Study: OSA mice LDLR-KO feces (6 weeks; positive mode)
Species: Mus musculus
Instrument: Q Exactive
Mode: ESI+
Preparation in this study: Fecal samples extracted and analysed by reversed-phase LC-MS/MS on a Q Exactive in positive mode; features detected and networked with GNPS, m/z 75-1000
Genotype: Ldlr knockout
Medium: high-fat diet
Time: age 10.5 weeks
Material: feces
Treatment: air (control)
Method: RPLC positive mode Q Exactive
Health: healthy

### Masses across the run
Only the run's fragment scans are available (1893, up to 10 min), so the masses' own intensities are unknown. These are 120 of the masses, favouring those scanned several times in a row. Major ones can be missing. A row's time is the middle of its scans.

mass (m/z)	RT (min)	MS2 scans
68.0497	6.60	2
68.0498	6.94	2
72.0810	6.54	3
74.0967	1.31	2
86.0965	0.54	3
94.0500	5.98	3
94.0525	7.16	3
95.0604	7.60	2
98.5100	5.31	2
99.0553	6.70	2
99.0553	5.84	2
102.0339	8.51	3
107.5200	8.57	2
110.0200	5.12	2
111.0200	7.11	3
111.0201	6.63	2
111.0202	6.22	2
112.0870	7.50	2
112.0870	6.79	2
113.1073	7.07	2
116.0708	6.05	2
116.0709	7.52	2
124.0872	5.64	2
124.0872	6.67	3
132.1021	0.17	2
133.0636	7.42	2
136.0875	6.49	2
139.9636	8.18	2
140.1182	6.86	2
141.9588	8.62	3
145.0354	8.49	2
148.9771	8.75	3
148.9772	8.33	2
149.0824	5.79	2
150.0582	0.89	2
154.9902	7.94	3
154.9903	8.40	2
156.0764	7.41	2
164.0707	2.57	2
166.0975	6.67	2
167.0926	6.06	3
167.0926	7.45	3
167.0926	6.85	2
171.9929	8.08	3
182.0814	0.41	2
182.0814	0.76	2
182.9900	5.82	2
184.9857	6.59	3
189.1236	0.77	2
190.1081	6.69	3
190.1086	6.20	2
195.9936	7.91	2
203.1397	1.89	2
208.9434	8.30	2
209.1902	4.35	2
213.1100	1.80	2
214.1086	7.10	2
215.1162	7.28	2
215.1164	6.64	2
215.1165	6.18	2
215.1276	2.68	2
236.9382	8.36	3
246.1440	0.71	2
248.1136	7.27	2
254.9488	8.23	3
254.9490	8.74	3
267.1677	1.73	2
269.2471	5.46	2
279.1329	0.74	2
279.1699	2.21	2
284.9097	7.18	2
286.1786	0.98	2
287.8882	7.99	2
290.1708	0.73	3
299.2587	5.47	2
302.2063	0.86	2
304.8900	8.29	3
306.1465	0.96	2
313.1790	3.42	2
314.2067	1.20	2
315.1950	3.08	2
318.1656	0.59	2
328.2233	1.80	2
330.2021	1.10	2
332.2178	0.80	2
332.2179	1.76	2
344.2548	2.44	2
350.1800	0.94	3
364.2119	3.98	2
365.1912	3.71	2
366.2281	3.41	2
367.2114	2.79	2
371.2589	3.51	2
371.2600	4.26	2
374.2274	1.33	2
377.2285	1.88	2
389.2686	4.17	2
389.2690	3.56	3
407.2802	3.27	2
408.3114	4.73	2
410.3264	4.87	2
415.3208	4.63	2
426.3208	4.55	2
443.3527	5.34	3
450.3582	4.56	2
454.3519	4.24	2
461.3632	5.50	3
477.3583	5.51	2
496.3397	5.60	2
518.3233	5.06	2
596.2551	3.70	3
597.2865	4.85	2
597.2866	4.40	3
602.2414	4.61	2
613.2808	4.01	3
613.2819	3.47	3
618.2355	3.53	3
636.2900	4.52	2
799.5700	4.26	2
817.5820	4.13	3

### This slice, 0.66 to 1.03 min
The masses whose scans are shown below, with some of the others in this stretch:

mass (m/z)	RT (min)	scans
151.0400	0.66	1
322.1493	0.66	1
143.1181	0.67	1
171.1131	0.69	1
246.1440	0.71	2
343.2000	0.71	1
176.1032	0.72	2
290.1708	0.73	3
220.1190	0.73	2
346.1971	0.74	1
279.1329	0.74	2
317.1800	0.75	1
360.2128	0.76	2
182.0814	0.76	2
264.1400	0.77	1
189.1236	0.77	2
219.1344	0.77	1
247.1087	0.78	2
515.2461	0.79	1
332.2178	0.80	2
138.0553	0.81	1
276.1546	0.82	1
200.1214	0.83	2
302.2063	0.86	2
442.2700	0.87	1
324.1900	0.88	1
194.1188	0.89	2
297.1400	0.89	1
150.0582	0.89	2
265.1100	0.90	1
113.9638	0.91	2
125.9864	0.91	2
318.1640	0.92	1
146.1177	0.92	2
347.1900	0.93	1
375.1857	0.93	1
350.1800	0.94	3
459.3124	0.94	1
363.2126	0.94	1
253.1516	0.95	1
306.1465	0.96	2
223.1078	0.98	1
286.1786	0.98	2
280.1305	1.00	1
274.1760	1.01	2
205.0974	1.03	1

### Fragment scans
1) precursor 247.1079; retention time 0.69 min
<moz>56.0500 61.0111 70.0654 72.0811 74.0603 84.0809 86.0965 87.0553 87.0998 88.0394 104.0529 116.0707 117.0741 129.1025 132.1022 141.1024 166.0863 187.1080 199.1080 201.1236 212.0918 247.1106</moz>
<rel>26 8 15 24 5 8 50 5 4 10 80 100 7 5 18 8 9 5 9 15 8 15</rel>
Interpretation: Tentative composition C13H15N2O3+. May be an in-source fragment.
Peak formulas, by exact mass: 56.0500 = C3H6N+; 70.0654 = C4H8N+; 72.0811 = C4H10N+; 74.0603 = C3H8NO+; 84.0809 = C5H10N+; 87.0553 = C3H7N2O+; 88.0394 = C3H6NO2+; 116.0707 = C5H10NO2+; 166.0863 = C9H12NO2+; 247.1106 = C13H15N2O3+ precursor

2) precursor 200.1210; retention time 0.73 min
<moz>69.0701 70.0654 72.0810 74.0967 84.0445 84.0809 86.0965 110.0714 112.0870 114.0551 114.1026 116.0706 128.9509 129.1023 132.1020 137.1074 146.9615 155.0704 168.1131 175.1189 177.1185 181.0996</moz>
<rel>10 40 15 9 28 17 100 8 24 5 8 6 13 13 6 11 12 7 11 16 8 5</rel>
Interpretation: By mass alone: 137.1074 C8H13N2+, 86.0965 C5H12N+, 84.0809 C5H10N+, 74.0967 C4H12N+, 72.0810 C4H10N+, 70.0654 C4H8N+, 69.0701 C5H9+. No confident formula. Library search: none.

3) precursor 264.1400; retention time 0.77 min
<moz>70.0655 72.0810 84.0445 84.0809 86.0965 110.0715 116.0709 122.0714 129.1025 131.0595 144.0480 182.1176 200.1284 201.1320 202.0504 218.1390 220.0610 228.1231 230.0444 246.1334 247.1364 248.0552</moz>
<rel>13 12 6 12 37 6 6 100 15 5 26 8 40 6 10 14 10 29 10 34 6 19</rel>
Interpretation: By mass alone: 86.0965 C5H12N+, 84.0809 C5H10N+, 84.0445 C4H6NO+, 72.0810 C4H10N+, 70.0655 C4H8N+. No confident formula. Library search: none.

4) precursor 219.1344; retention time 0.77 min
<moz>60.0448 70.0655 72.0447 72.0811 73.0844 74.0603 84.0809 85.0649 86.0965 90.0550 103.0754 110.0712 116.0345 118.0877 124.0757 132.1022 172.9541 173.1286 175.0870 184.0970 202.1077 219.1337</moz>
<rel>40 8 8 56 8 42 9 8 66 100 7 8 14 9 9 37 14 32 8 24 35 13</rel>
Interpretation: Likely formula C9H18N2O4 ([M+H]+, ion C9H19N2O4+). Class: Carboxylic acids and derivatives.
Ranked candidates for C9H18N2O4 [M+H]+: Ser-Ile, CCC(C)C(NC(=O)C(N)CO)C(=O)O 0.08; Serylleucine, CC(C)CC(NC(=O)C(N)CO)C(=O)O 0.05; something else 0.87
Peak formulas, by exact mass: 60.0448 = C2H6NO+; 70.0655 = C4H8N+; 72.0447 = C3H6NO+; 72.0811 = C4H10N+; 74.0603 = C3H8NO+; 84.0809 = C5H10N+; 85.0649 = C5H9O+; 86.0965 = C5H12N+; 90.0550 = C3H8NO2+; 103.0754 = C5H11O2+; 116.0345 = C4H6NO3+; 124.0757 = C7H10NO+; 132.1022 = C6H14NO2+; 173.1286 = C8H17N2O2+; 184.0970 = C9H14NO3+; 202.1077 = C9H16NO4+; 219.1337 = C9H19N2O4+ precursor

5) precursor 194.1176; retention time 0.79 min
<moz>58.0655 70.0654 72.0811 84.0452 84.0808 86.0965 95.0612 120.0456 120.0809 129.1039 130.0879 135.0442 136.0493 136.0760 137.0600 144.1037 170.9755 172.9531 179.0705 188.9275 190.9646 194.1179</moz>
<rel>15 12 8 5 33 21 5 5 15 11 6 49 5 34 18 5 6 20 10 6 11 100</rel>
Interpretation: Likely formula C11H15NO2 ([M+H]+, ion C11H16NO2+).
Peak formulas, by exact mass: 58.0655 = C3H8N+; 70.0654 = C4H8N+; 72.0811 = C4H10N+; 84.0452 = C4H6NO+; 84.0808 = C5H10N+; 86.0965 = C5H12N+; 120.0456 = C7H6NO+; 120.0809 = C8H10N+; 135.0442 = C8H7O2+; 136.0760 = C8H10NO+; 137.0600 = C8H9O2+; 194.1179 = C11H16NO2+ precursor

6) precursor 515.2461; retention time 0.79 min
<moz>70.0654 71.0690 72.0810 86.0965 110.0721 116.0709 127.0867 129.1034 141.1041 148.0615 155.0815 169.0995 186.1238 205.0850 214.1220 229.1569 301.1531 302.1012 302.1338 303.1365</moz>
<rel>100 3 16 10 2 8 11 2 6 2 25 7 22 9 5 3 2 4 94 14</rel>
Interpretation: Likely formula C21H34N6O9 ([M+H]+, ion C21H35N6O9+). Class: Carboxylic acids and derivatives.
Ranked candidates for C21H34N6O9 [M+H]+: CC(C)C(NC(=O)C(N)CC(N)=O)C(=O)N1CCCC1C(=O)NCC(=O)NC(CCC(=O)O)C(=O)O (in silico) 0.21; something else 0.79
Peak formulas, by exact mass: 70.0654 = C4H8N+; 72.0810 = C4H10N+; 86.0965 = C5H12N+; 116.0709 = C5H10NO2+; 127.0867 = C6H11N2O+; 155.0815 = C7H11N2O2+; 186.1238 = C8H16N3O2+; 214.1220 = C14H16NO+; 302.1338 = C12H20N3O6+

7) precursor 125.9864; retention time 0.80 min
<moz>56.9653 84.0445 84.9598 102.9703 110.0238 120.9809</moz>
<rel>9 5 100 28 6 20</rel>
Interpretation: Likely calcium adduct ion: CaC3H4NO2+.

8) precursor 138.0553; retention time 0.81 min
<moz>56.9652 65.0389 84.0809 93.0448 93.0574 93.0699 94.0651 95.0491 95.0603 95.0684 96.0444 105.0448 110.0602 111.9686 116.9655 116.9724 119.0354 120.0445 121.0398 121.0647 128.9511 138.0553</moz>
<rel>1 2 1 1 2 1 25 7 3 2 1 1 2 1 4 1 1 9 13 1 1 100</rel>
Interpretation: Composition C7H8NO2+; not identified further.
Peak formulas, by exact mass: 65.0389 = C5H5+; 94.0651 = C6H8N+; 95.0491 = C6H7O+; 110.0602 = C6H8NO+; 120.0445 = C7H6NO+; 138.0553 = C7H8NO2+ precursor

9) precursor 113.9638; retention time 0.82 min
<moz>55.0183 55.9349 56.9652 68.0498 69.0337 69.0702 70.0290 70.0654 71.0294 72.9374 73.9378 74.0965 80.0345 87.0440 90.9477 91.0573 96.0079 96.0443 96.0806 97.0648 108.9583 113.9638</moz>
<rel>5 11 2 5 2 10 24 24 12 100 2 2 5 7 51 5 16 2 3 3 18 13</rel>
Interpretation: Likely iron adduct ion: FeC2H4NO+.

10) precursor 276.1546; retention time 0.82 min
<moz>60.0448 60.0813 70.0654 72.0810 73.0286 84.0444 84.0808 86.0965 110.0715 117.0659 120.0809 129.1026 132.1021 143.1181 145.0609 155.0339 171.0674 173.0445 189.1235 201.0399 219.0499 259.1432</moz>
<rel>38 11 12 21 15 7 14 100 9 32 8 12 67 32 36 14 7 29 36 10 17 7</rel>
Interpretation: Likely formula C11H21N3O5 ([M+H]+, ion C11H22N3O5+).
Ranked candidates for C11H21N3O5 [M+H]+: Ser-Gly-Leu, CC(C)CC(NC(=O)CNC(=O)C(N)CO)C(=O)O 0.20; Ser-Gly-Ile, CCC(C)C(NC(=O)CNC(=O)C(N)CO)C(=O)O 0.09; something else 0.71
Peak formulas, by exact mass: 60.0448 = C2H6NO+; 60.0813 = C3H10N+; 70.0654 = C4H8N+; 72.0810 = C4H10N+; 73.0286 = C3H5O2+; 84.0444 = C4H6NO+; 84.0808 = C5H10N+; 86.0965 = C5H12N+; 110.0715 = C5H8N3+; 117.0659 = C4H9N2O2+; 120.0809 = C8H10N+; 129.1026 = C6H13N2O+; 132.1021 = C6H14NO2+; 143.1181 = C7H15N2O+; 145.0609 = C5H9N2O3+; 173.0445 = C7H9O5+; 189.1235 = C8H17N2O3+

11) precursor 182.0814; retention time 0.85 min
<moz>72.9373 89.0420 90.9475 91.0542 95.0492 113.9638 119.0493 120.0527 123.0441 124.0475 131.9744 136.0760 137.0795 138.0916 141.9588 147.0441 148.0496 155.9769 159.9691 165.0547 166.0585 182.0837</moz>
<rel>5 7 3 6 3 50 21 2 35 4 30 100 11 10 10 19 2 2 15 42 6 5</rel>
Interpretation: Best structure, with high confidence: Tyrosine, NC(Cc1ccc(O)cc1)C(=O)O (C9H11NO3, [M+H]+). Class: Carboxylic acids and derivatives.
Ranked candidates for C9H11NO3 [M+H]+: Tyrosine, NC(Cc1ccc(O)cc1)C(=O)O 0.93; something else 0.07
Peak formulas, by exact mass: 91.0542 = C7H7+ benzyl/tropylium; 119.0493 = C8H7O+; 123.0441 = C7H7O2+; 136.0760 = C8H10NO+ tyrosine immonium; 138.0916 = C8H12NO+; 147.0441 = C9H7O2+; 165.0547 = C9H9O3+

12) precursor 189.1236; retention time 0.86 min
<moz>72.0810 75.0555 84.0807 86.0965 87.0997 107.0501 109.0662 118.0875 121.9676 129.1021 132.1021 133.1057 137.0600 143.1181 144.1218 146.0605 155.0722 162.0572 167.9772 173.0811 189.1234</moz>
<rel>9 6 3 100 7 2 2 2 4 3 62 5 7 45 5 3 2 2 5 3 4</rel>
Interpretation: Composition C8H17N2O3+; not identified further.
Peak formulas, by exact mass: 72.0810 = C4H10N+; 75.0555 = C2H7N2O+; 86.0965 = C5H12N+; 132.1021 = C6H14NO2+; 143.1181 = C7H15N2O+; 189.1234 = C8H17N2O3+ precursor

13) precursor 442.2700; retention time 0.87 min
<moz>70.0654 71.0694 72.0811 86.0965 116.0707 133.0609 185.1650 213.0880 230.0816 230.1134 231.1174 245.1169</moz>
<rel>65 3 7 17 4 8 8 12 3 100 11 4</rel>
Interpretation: Tentative composition C25H36N3O4+. This spectrum alone may not be enough to confirm it.
Peak formulas, by exact mass: 70.0654 = C4H8N+; 72.0811 = C4H10N+; 86.0965 = C5H12N+; 116.0707 = C5H10NO2+; 133.0609 = C4H9N2O3+; 185.1650 = C10H21N2O+; 213.0880 = C9H13N2O4+; 230.1134 = C9H16N3O4+; 245.1169 = C15H17O3+

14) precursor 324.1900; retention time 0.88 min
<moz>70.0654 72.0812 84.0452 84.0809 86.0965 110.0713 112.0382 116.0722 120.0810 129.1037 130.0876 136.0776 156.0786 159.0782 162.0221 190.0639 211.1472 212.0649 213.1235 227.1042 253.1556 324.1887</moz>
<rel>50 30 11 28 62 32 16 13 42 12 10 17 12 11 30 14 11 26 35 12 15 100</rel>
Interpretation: Likely formula C14H27N3O4 ([M+Na]+, ion C14H27N3NaO4+). This ion alone may not settle the call.
Peak formulas, by exact mass: 70.0654 = C4H8N+; 72.0812 = C4H10N+; 84.0452 = C4H6NO+; 84.0809 = C5H10N+; 86.0965 = C5H12N+; 110.0713 = C5H8N3+; 112.0382 = C3H7NNaO2+; 120.0810 = C8H10N+; 159.0782 = C9H12NaO+; 212.0649 = C6H11N3NaO4+; 213.1235 = C10H17N2O3+; 253.1556 = C13H21N2O3+; 324.1887 = C14H27N3NaO4+ precursor

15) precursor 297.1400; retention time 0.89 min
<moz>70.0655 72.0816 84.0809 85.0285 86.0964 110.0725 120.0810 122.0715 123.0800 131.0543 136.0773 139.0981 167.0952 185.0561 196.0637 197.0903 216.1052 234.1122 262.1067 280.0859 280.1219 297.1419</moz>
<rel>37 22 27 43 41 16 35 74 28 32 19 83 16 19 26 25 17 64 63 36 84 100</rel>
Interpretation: By mass alone: 120.0810 C8H10N+, 86.0964 C5H12N+, 85.0285 C4H5O2+, 84.0809 C5H10N+, 72.0816 C4H10N+, 70.0655 C4H8N+. No confident formula. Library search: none.

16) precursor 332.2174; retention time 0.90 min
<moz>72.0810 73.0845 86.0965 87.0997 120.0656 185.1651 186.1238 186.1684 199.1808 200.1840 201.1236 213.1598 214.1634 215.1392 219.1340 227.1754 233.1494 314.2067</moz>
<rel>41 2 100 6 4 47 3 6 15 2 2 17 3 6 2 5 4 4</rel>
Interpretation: Likely formula C15H29N3O5 ([M+H]+, ion C15H30N3O5+).
Ranked candidates for C15H29N3O5 [M+H]+: Leu-Val-Thr, CC(C)CC(N)C(=O)NC(C(=O)NC(C(=O)O)C(C)O)C(C)C 0.09; Ile-Val-Thr, CCC(C)C(N)C(=O)NC(C(=O)NC(C(=O)O)C(C)O)C(C)C 0.03; something else 0.88
Peak formulas, by exact mass: 72.0810 = C4H10N+; 86.0965 = C5H12N+; 185.1651 = C10H21N2O+; 199.1808 = C11H23N2O+; 213.1598 = C11H21N2O2+; 215.1392 = C10H19N2O3+; 227.1754 = C12H23N2O2+

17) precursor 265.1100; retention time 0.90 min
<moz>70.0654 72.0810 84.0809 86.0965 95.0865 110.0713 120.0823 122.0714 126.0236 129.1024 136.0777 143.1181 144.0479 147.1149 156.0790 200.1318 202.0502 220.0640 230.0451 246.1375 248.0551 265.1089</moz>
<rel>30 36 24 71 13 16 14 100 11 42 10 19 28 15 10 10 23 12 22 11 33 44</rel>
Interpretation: Tentative composition C12H17N4OS+. Class: Diazines. This scan alone may not settle the call.
Peak formulas, by exact mass: 70.0654 = C4H8N+; 72.0810 = C4H10N+; 84.0809 = C5H10N+; 86.0965 = C5H12N+; 95.0865 = C7H11+; 110.0713 = C5H8N3+; 122.0714 = C6H8N3+; 126.0236 = C5H6N2S+•; 129.1024 = C6H13N2O+; 144.0479 = C6H10NOS+; 265.1089 = C12H17N4OS+ precursor

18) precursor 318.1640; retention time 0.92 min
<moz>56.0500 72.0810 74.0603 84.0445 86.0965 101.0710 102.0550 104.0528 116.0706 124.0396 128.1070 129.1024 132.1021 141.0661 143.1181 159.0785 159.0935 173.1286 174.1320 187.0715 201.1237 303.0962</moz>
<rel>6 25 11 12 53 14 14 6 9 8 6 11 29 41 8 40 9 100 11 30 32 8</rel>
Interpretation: Likely formula C13H23N3O6 ([M+H]+, ion C13H24N3O6+).
Peak formulas, by exact mass: 56.0500 = C3H6N+; 72.0810 = C4H10N+; 74.0603 = C3H8NO+; 84.0445 = C4H6NO+; 86.0965 = C5H12N+; 101.0710 = C4H9N2O+; 102.0550 = C4H8NO2+; 116.0706 = C5H10NO2+; 124.0396 = C6H6NO2+; 128.1070 = C7H14NO+; 129.1024 = C6H13N2O+; 132.1021 = C6H14NO2+; 141.0661 = C6H9N2O2+; 143.1181 = C7H15N2O+; 159.0785 = C9H9N3+•; 173.1286 = C8H17N2O2+; 187.0715 = C7H11N2O4+; 201.1237 = C9H17N2O3+

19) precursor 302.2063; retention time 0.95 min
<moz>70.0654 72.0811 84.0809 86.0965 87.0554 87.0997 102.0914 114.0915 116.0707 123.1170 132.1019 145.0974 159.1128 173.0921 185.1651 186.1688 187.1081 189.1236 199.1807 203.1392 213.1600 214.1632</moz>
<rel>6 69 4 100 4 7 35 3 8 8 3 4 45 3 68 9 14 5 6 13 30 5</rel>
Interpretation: Comes out with scan 14, and together they fit one molecule, C14H27N3O4, as [M+Na]+ there and [M+H]+ here. The ion is then C14H28N3O4+.
Ranked candidates for C14H27N3O4 [M+H]+: Ile-Val-Ala, CCC(C)C(N)C(=O)NC(C(=O)NC(C)C(=O)O)C(C)C 0.06; Val-Ile-Ala, CCC(C)C(NC(=O)C(N)C(C)C)C(=O)NC(C)C(=O)O 0.04; something else 0.90
Peak formulas, by exact mass: 70.0654 = C4H8N+; 72.0811 = C4H10N+; 86.0965 = C5H12N+; 87.0554 = C3H7N2O+; 102.0914 = C5H12NO+; 116.0707 = C5H10NO2+; 123.1170 = C9H15+; 159.1128 = C7H15N2O2+; 185.1651 = C10H21N2O+; 187.1081 = C8H15N2O3+; 189.1236 = C8H17N2O3+; 199.1807 = C11H23N2O+; 203.1392 = C9H19N2O3+; 213.1600 = C11H21N2O2+

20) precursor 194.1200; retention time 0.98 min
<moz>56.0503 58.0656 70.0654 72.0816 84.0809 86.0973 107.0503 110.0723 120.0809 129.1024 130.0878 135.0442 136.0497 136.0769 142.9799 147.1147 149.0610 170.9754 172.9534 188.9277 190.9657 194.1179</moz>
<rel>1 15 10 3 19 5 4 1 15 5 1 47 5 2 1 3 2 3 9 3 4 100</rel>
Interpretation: By mass alone: 107.0503 C7H7O+, 86.0973 C5H12N+, 72.0816 C4H10N+, 58.0656 C3H8N+. No confident formula. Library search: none.

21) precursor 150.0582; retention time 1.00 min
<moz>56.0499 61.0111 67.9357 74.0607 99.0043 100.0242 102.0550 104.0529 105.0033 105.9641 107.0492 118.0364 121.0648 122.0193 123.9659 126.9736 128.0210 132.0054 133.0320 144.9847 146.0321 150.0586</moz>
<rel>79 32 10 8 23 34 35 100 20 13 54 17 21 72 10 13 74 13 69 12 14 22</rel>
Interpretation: Composition C5H12NO2S+; not identified further. This scan alone may not settle the call.

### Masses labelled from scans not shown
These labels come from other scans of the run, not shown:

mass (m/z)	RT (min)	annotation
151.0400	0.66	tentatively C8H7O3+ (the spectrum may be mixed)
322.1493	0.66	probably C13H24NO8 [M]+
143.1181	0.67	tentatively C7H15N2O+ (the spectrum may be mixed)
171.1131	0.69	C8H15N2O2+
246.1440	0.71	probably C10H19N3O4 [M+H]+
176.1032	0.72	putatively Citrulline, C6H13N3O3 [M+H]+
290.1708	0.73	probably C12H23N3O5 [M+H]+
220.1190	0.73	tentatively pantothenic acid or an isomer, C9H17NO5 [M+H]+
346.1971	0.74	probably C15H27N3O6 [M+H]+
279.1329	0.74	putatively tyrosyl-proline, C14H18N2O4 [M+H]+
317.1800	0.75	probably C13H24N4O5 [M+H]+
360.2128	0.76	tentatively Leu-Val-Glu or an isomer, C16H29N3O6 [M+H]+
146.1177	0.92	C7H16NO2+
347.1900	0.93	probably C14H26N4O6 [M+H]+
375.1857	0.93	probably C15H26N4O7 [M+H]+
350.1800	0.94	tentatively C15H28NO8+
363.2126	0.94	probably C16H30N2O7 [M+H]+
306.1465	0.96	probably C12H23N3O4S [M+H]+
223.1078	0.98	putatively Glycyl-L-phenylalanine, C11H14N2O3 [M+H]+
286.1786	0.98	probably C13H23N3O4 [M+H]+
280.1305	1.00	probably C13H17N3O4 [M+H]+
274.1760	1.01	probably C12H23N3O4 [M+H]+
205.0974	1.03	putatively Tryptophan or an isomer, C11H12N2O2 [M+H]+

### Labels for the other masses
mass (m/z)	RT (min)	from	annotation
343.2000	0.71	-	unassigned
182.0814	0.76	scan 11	Tyrosine, C9H11NO3 [M+H]+
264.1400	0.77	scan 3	unassigned
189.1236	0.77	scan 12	C8H17N2O3+
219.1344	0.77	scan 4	probably C9H18N2O4 [M+H]+
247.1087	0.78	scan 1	tentatively C13H15N2O3+
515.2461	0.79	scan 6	probably C21H34N6O9 [M+H]+
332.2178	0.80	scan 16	probably C15H29N3O5 [M+H]+
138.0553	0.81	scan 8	C7H8NO2+
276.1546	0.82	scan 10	probably C11H21N3O5 [M+H]+
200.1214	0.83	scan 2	unassigned
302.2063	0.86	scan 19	probably C14H27N3O4 [M+H]+
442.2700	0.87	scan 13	tentatively C25H36N3O4+
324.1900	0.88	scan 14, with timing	probably [M+Na]+ of the molecule that gives 302.2063 (C14H27N3O4)
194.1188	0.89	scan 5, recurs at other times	probably C11H15NO2 [M+H]+ (perhaps background, or a peak's tail)
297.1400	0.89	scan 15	unassigned
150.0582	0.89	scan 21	probably C5H12NO2S+
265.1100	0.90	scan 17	tentatively C12H17N4OS+
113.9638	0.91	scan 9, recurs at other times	probably an iron adduct ion (perhaps background, or a peak's tail)
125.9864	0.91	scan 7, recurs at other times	probably a calcium adduct ion (perhaps background, or a peak's tail)
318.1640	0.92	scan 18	probably C13H23N3O6 [M+H]+
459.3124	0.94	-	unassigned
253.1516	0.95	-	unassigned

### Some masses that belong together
- At 0.86 min, 2 masses probably come from one molecule, C14H27N3O4: 302.2063 [M+H]+ and 324.1900 [M+Na]+.